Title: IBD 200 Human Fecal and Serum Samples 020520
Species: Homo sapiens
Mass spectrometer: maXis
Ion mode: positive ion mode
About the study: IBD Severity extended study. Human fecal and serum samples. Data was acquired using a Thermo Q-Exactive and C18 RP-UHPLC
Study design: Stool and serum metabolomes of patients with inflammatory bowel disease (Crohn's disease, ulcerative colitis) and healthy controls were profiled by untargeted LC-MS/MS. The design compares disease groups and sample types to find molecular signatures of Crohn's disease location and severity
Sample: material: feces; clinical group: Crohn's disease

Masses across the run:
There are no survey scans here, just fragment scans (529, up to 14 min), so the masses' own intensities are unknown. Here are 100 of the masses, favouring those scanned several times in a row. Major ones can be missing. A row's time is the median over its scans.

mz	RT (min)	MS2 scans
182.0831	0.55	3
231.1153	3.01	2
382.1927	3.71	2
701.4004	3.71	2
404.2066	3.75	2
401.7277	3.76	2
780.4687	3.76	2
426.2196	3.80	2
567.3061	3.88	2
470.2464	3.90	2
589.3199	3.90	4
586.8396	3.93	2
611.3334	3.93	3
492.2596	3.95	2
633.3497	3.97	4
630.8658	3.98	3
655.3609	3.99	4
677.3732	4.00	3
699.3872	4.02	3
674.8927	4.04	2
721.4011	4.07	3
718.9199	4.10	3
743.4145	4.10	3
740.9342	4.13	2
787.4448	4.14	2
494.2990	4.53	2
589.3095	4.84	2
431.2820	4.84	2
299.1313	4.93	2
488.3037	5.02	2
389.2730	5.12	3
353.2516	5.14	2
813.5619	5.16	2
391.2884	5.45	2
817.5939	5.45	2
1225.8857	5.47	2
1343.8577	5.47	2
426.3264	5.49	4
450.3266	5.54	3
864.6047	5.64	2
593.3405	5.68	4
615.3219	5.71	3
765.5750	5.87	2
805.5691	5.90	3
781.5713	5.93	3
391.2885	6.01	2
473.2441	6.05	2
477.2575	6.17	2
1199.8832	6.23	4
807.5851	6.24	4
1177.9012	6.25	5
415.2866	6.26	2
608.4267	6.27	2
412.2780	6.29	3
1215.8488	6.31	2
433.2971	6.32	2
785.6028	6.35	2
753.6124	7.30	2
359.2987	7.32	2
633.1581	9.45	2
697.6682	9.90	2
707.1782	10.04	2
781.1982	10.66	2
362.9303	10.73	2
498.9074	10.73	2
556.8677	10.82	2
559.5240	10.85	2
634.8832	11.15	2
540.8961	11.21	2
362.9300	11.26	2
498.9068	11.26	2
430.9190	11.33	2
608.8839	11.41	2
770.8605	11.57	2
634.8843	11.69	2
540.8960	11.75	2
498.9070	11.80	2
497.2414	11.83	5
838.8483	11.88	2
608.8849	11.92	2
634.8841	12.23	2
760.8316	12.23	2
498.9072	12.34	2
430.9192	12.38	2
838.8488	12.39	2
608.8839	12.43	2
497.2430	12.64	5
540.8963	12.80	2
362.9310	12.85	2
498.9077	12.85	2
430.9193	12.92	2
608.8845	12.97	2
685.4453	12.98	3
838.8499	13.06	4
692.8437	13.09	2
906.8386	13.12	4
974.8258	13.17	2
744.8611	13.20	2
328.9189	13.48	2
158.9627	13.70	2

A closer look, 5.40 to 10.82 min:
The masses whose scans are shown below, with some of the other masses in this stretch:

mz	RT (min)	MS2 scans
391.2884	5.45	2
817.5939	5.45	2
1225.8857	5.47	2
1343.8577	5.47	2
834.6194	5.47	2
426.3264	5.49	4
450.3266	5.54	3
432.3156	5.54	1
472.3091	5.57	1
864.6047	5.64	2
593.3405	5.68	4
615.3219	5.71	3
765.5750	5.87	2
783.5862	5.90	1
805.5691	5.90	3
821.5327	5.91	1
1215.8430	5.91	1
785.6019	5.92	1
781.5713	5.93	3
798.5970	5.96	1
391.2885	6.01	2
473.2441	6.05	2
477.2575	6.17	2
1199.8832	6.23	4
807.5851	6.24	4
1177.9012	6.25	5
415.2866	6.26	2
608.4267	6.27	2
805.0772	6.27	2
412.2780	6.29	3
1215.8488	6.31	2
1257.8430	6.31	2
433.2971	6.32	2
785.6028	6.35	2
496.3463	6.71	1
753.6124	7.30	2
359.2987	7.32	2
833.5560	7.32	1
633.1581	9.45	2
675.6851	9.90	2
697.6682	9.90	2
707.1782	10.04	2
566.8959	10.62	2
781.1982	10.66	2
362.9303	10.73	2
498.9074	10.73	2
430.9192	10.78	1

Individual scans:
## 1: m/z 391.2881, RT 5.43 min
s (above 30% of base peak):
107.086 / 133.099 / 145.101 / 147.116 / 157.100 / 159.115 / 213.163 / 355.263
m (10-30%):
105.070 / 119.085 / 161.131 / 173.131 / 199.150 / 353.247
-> Tentative composition C24H39O4+. Likely class: Steroids and steroid derivatives. A better scan would help confirm this.
Fragment ions:
105.070 C8H9+
107.086 C8H11+
119.085 C9H11+
133.099 C10H13+
145.101 C11H13+
147.116 C11H15+
157.100 C12H13+
159.115 C12H15+
161.131 C12H17+
173.131 C13H17+
199.150 C15H19+
213.163 C16H21+
355.263 C24H35O2+ (2 H2O lost)
Candidates, with the chance of each:
CC(CCC(=O)O)C1CCC2C3CC(=O)C4CC(O)CCC4(C)C3CCC12C as [M+H]+ 0.13
3beta,7beta-Dihydroxychol-5-en-24-oic Acid, CC(CCC(=O)O)C1CCC2C3C(O)C=C4CC(O)CCC4(C)C3CCC12C as [M+H]+ 0.05
Muricholic acid, CC(CCC(=O)O)C1CCC2C3C(O)C(O)C4CC(O)CCC4(C)C3CCC12C as [M+H-H2O]+ 0.03
12alpha-hydroxy-3-oxo-5beta-cholan-24-oate, CC(CCC(=O)O)C1CCC2C3CCC4CC(=O)CCC4(C)C3CC(O)C12C as [M+H]+ 0.03
other 0.76

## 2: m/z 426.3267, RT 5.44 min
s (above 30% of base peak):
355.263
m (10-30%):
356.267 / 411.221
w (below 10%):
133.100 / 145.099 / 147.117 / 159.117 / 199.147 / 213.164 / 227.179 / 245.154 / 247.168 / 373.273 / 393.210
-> cholic acid, CC(CCC(=O)O)C1CCC2C3C(O)CC4CC(O)CCC4(C)C3CC(O)C12C or a close isomer (C24H40O5, [M+NH4]+). Likely class: Steroids and steroid derivatives.
Fragment ions:
133.100 C10H13+
145.099 C11H13+
147.117 C11H15+
159.117 C12H15+
199.147 C15H19+
213.164 C16H21+
227.179 C17H23+
355.263 C24H35O2+
373.273 C24H37O3+ (2 H2O + NH3 lost)
Candidates for C24H40O5 [M+NH4]+, with the chance of each:
cholic acid, CC(CCC(=O)O)C1CCC2C3C(O)CC4CC(O)CCC4(C)C3CC(O)C12C 0.28
CC(CCC(=O)O)C1C(O)CC2C3C(O)CC4CCCCC4(C)C3CC(O)C21C 0.07
CC(CCC(=O)O)C1CC(O)C2C3CCC4CC(O)CCC4(C)C3C(O)CC12C 0.07
1,3,12-Trihydroxycholan-24-oic acid, CC(CCC(=O)O)C1CCC2C3CCC4CC(O)CC(O)C4(C)C3CC(O)C12C 0.06
avicholic acid, CC(CCC(=O)O)C1C(O)CC2C3C(O)CC4CC(O)CCC4(C)C3CCC21C 0.06
other 0.46

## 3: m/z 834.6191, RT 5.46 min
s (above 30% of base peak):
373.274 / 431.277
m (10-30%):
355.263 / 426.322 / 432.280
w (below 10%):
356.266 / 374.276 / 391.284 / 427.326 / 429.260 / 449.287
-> Appears at about the same time as scan 2, and together they fit one molecule, C24H40O5, as [M+NH4]+ there and [2M+NH4]+ here. The ion is then C48H84NO10+.
Fragment ions:
355.263 C24H35O2+
373.274 C24H37O3+
391.284 C24H39O4+
426.322 C24H44NO5+

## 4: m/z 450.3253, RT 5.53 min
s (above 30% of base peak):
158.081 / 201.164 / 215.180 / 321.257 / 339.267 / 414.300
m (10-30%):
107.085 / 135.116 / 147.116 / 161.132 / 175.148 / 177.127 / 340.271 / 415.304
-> [M+H]+ of C26H43NO5, probably Glycoursodeoxycholic acid, CC(CCC(=O)NCC(=O)O)C1CCC2C3C(O)CC4CC(O)CCC4(C)C3CCC12C. Likely class: Steroids and steroid derivatives.
Fragment ions:
107.085 C8H11+
135.116 C10H15+
147.116 C11H15+
158.081 C7H12NO3+ from *C(C)CCC(=O)NCC(=O)O
161.132 C12H17+
175.148 C13H19+
177.127 C12H17O+
201.164 C15H21+
215.180 C16H23+
321.257 C24H33+
339.267 C24H35O+
414.300 C26H40NO3+ (2 H2O lost)
Candidates for C26H43NO5 [M+H]+, with the chance of each:
Glycoursodeoxycholic acid, CC(CCC(=O)NCC(=O)O)C1CCC2C3C(O)CC4CC(O)CCC4(C)C3CCC12C 0.83
glycodeoxycholic acid, CC(CCC(=O)NCC(=O)O)C1CCC2C3CCC4CC(O)CCC4(C)C3CC(O)C12C 0.03
other 0.14

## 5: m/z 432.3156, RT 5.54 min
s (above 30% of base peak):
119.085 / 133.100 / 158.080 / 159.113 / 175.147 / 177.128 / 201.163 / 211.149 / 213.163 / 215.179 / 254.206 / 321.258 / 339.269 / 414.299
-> Tentative composition C26H42NO4+. Possibly formed in the source.
Fragment ions:
119.085 C9H11+
133.100 C10H13+
158.080 C7H12NO3+
175.147 C13H19+
177.128 C12H17O+
201.163 C15H21+
211.149 C16H19+
213.163 C16H21+
215.179 C16H23+
321.258 C24H33+
339.269 C24H35O+ (C2H7NO3 lost)
414.299 C26H40NO3+ (H2O lost)

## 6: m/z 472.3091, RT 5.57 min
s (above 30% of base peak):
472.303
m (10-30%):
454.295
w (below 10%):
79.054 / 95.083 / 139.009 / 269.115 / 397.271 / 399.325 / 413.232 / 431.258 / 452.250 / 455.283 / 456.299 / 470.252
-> Comes out with scan 4, and together they fit one molecule, C26H43NO5, as [M+H]+ there and [M+Na]+ here. That would make the ion C26H43NNaO5+.
Fragment ions:
79.054 C6H7+
269.115 C15H18NaO3+
397.271 C24H38NaO3+ (C2H5NO2 lost)
413.232 C23H34NaO5+ (C3H9N lost)
454.295 C26H41NNaO4+ (H2O lost)
472.303 C26H43NNaO5+ (precursor)
Candidates for C26H43NO5 [M+Na]+, with the chance of each:
glycodeoxycholic acid, CC(CCC(=O)NCC(=O)O)C1CCC2C3CCC4CC(O)CCC4(C)C3CC(O)C12C 0.16
Glycohyodeoxycholic acid, CC(CCC(=O)NCC(=O)O)C1CCC2C3CC(O)C4CC(O)CCC4(C)C3CCC12C 0.03
other 0.81

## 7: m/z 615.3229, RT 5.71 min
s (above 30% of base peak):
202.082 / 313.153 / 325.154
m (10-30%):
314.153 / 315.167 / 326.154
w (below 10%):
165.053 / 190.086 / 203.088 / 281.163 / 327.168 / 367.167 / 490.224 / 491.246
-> Tentatively Urobilinogen, CCC1=C(C)C(Cc2[nH]c(Cc3[nH]c(CC4NC(=O)C(C)=C4CC)c(C)c3CCC(=O)O)c(CCC(=O)O)c2C)NC1=O (C33H44N4O6, [M+Na]+). A better scan would help confirm this.
Fragment ions:
190.086 C11H12NO2+
Candidates for C33H44N4O6 [M+Na]+, with the chance of each:
Urobilinogen, CCC1=C(C)C(Cc2[nH]c(Cc3[nH]c(CC4NC(=O)C(C)=C4CC)c(C)c3CCC(=O)O)c(CCC(=O)O)c2C)NC1=O 0.54
CCC1=C(C)C(Cc2[nH]c(Cc3[nH]c(CC4NC(=O)C(CC)=C4C)c(C)c3CCC(=O)O)c(CCC(=O)O)c2C)NC1=O 0.06
other 0.40

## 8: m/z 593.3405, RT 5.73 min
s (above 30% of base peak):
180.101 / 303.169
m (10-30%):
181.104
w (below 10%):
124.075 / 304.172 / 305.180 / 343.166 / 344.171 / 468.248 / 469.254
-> Comes out with scan 7, and together they fit one molecule, C33H44N4O6, as [M+Na]+ there and [M+H]+ here. So this ion is probably C33H45N4O6+.
Fragment ions:
124.075 C7H10NO+
180.101 C10H14NO2+
Candidates for C33H44N4O6 [M+H]+, with the chance of each:
Urobilinogen, CCC1=C(C)C(Cc2[nH]c(Cc3[nH]c(CC4NC(=O)C(C)=C4CC)c(C)c3CCC(=O)O)c(CCC(=O)O)c2C)NC1=O 0.34
CCC1=C(C)C(Cc2[nH]c(Cc3[nH]c(CC4NC(=O)C(CC)=C4C)c(C)c3CCC(=O)O)c(CCC(=O)O)c2C)NC1=O 0.10
other 0.56

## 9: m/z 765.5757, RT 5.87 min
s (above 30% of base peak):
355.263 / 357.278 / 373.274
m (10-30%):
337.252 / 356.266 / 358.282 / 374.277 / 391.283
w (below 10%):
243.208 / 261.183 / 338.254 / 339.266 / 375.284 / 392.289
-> Tentative composition C48H77O7+.
Fragment ions:
337.252 C24H33O+
339.266 C24H35O+
355.263 C24H35O2+
357.278 C24H37O2+
373.274 C24H37O3+
391.283 C24H39O4+

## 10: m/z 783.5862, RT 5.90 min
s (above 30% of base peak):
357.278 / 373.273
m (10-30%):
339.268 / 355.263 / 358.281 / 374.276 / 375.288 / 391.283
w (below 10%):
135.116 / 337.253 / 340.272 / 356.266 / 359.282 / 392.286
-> [M+H]+ of C48H78O8; a weak lead is CC(CCC(=O)O)C1CCC2C3C(O)CC4CC(OC(=O)CCC(C)C5CCC6C7C(O)CC8CC(O)CCC8(C)C7CC(O)C56C)CCC4(C)C3CCC12C or something close to it.
Fragment ions:
337.253 C24H33O+
339.268 C24H35O+
355.263 C24H35O2+
357.278 C24H37O2+
373.273 C24H37O3+
375.288 C24H39O3+
391.283 C24H39O4+
Candidates for C48H78O8 [M+H]+, with the chance of each:
CC(CCC(=O)O)C1CCC2C3C(O)CC4CC(OC(=O)CCC(C)C5CCC6C7C(O)CC8CC(O)CCC8(C)C7CC(O)C56C)CCC4(C)C3CCC12C 0.38
CC(CCC(=O)OC1CCC2(C)C(C1)CC(O)C1C2CC(O)C2(C)C(C(C)CCC(=O)O)CCC12)C1CCC2C3CCC4CC(O)CCC4(C)C3CC(O)C12C 0.10
CC(CCC(=O)OC1CCC2(C)C(C1)CC(O)C1C2CC(O)C2(C)C(C(C)CCC(=O)O)CCC12)C1CCC2C3C(O)CC4CC(O)CCC4(C)C3CCC12C 0.07
other 0.45

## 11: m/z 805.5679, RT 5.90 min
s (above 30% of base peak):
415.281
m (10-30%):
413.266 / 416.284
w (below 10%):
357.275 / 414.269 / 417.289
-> Comes out with scan 10, and together they fit one molecule, C48H78O8, as [M+H]+ there and [M+Na]+ here. So this ion is probably C48H78NaO8+.
Candidates for C48H78O8 [M+Na]+, with the chance of each:
CC(CCC(=O)OC1CCC2(C)C(C1)CC(O)C1C2CC(O)C2(C)C(C(C)CCC(=O)O)CCC12)C1CCC2C3CCC4CC(O)CCC4(C)C3CC(O)C12C 0.13
CC(CCC(=O)OC1CCC2(C)C(C1)CC(O)C1C2CC(O)C2(C)C(C(C)CCC(=O)O)CCC12)C1CCC2C3C(O)CC4CC(O)CCC4(C)C3CCC12C 0.11
other 0.76

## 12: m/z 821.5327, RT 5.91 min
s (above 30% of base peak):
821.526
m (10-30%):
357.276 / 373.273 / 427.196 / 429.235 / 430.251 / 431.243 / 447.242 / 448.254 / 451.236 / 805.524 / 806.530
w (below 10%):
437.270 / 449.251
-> Likely formula C48H78O8 ([M+K]+, ion C48H78KO8+). Another ion of the same compound would help confirm this.
Fragment ions:
357.276 C24H37O2+
373.273 C24H37O3+
429.235 C24H38KO4+
821.526 C48H78KO8+ (precursor)

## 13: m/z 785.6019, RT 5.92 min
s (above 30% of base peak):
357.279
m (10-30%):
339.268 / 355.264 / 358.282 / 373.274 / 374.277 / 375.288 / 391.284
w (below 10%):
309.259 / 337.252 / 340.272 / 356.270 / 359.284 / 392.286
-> Tentative composition C48H81O8+. A better scan would help confirm this.
Fragment ions:
337.252 C24H33O+
339.268 C24H35O+
355.264 C24H35O2+
357.279 C24H37O2+
373.274 C24H37O3+
375.288 C24H39O3+
391.284 C24H39O4+

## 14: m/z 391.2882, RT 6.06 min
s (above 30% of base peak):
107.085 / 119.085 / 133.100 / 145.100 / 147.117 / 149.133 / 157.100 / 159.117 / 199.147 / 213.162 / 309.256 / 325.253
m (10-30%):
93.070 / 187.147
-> Tentatively 12-Ketolithocholic acid, CC(CCC(=O)O)C1CCC2C3CCC4CC(O)CCC4(C)C3CC(=O)C12C (C24H38O4, [M+H]+). Likely class: Steroids and steroid derivatives.
Fragment ions:
93.070 C7H9+
107.085 C8H11+
119.085 C9H11+
133.100 C10H13+
145.100 C11H13+
147.117 C11H15+
149.133 C11H17+
157.100 C12H13+
159.117 C12H15+
187.147 C14H19+
199.147 C15H19+
213.162 C16H21+
309.256 C23H33+
325.253 C23H33O+
Candidates for C24H38O4 [M+H]+, with the chance of each:
12-Ketolithocholic acid, CC(CCC(=O)O)C1CCC2C3CCC4CC(O)CCC4(C)C3CC(=O)C12C 0.50
7beta-Hydroxy-12-oxo-5beta-cholan-24-oic Acid, CC(CCC(=O)O)C1CCC2C3C(O)CC4CCCCC4(C)C3CC(=O)C12C 0.04
other 0.46

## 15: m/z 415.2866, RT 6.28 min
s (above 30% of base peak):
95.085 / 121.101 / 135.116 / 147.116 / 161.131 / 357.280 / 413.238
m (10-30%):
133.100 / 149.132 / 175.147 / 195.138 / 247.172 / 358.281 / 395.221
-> Tentative composition C24H40NaO4+. A better scan would help confirm this.
Fragment ions:
95.085 C7H11+
121.101 C9H13+
135.116 C10H15+
195.138 C12H19O2+

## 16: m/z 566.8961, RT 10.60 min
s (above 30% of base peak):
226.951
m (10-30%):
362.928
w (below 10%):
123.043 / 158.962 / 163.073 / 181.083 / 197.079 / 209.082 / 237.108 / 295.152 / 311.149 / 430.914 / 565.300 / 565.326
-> Reads as inorganic or metal-containing ion. A better scan would help confirm this.

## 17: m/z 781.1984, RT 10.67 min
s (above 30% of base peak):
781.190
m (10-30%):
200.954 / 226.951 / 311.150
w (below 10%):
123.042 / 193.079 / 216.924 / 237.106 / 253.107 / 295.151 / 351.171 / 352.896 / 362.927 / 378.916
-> Reads as siloxane background ion. A better scan would help confirm this.

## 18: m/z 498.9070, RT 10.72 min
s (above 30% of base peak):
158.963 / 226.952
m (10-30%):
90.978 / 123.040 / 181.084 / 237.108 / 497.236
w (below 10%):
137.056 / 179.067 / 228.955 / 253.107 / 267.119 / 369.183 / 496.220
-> Likely salt cluster ion: C7H7O14Na8+.

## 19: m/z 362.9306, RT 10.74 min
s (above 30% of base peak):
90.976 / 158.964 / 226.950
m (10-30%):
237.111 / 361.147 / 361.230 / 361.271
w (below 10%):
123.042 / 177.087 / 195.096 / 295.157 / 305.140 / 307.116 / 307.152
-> Reads as inorganic or metal-containing ion.

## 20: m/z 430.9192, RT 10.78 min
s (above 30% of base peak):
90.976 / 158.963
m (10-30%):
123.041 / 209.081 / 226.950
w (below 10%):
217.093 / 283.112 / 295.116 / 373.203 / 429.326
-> Likely salt cluster ion: C6H6O12Na7+.

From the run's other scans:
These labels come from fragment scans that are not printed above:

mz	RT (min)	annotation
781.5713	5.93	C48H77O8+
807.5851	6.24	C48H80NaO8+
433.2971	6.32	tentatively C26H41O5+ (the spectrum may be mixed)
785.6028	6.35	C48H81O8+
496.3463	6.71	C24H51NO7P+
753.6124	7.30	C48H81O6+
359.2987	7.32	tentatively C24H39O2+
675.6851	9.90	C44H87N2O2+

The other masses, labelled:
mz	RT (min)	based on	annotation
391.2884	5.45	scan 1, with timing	probably [M+H-H2O]+ of the molecule that gives 426.3264 (cholic acid or an isomer)
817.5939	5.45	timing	probably [2M+H]+ of the molecule that gives 426.3264 (cholic acid or an isomer)
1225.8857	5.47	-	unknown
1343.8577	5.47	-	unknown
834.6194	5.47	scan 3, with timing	probably [2M+NH4]+ of the molecule that gives 426.3264 (cholic acid or an isomer)
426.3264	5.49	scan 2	cholic acid or an isomer, C24H40O5 [M+NH4]+
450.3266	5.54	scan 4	likely Glycoursodeoxycholic acid, C26H43NO5 [M+H]+
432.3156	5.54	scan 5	tentatively C26H42NO4+
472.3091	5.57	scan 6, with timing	probably [M+Na]+ of the molecule that gives 450.3266 (likely Glycoursodeoxycholic acid)
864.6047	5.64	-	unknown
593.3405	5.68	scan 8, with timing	probably [M+H]+ of the molecule that gives 615.3219 (tentatively Urobilinogen)
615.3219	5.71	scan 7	tentatively Urobilinogen, C33H44N4O6 [M+Na]+
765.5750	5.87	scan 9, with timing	probably [M+H-H2O]+ of the molecule that gives 783.5862 (C48H78O8)
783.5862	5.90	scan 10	tentatively CC(CCC(=O)O)C1CCC2C3C(O)CC4CC(OC(=O)CCC(C)C5CCC6C7C(O)CC8CC(O)CCC8(C)C7CC(O)C56C)CCC4(C)C3CCC12C or an isomer, C48H78O8 [M+H]+
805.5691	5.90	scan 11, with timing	probably [M+Na]+ of the molecule that gives 783.5862 (C48H78O8)
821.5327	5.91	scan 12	probably C48H78O8 [M+K]+
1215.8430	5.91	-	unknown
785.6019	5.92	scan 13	tentatively C48H81O8+
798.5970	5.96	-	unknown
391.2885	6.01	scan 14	tentatively 12-Ketolithocholic acid, C24H38O4 [M+H]+
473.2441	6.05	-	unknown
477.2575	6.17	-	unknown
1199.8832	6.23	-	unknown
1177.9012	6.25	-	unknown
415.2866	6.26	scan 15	tentatively C24H40NaO4+
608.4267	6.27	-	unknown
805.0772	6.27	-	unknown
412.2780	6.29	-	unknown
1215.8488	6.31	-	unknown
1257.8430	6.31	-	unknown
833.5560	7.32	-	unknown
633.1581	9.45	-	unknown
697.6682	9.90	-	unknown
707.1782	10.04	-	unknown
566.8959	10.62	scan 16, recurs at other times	probably an inorganic or metal-containing ion (perhaps background, or a peak's tail)
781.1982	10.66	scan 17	probably a siloxane background ion
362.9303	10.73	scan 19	probably an inorganic or metal-containing ion
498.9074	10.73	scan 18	probably a salt cluster ion
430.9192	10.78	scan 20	probably a salt cluster ion

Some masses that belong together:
- At 5.49 min, 4 masses probably come from one molecule, cholic acid or an isomer (C24H40O5): 426.3264 [M+NH4]+, 391.2884 [M+H-H2O]+, 817.5939 [2M+H]+ and 834.6194 [2M+NH4]+.
- At 5.54 min, 2 masses probably come from one molecule, likely Glycoursodeoxycholic acid (C26H43NO5): 450.3266 [M+H]+ and 472.3091 [M+Na]+.
- At 5.71 min, 2 masses probably come from one molecule, tentatively Urobilinogen (C33H44N4O6): 615.3219 [M+Na]+ and 593.3405 [M+H]+.
- At 5.90 min, 3 masses probably come from one molecule, tentatively CC(CCC(=O)O)C1CCC2C3C(O)CC4CC(OC(=O)CCC(C)C5CCC6C7C(O)CC8CC(O)CCC8(C)C7CC(O)C56C)CCC4(C)C3CCC12C or an isomer (C48H78O8): 783.5862 [M+H]+, 805.5691 [M+Na]+ and 765.5750 [M+H-H2O]+.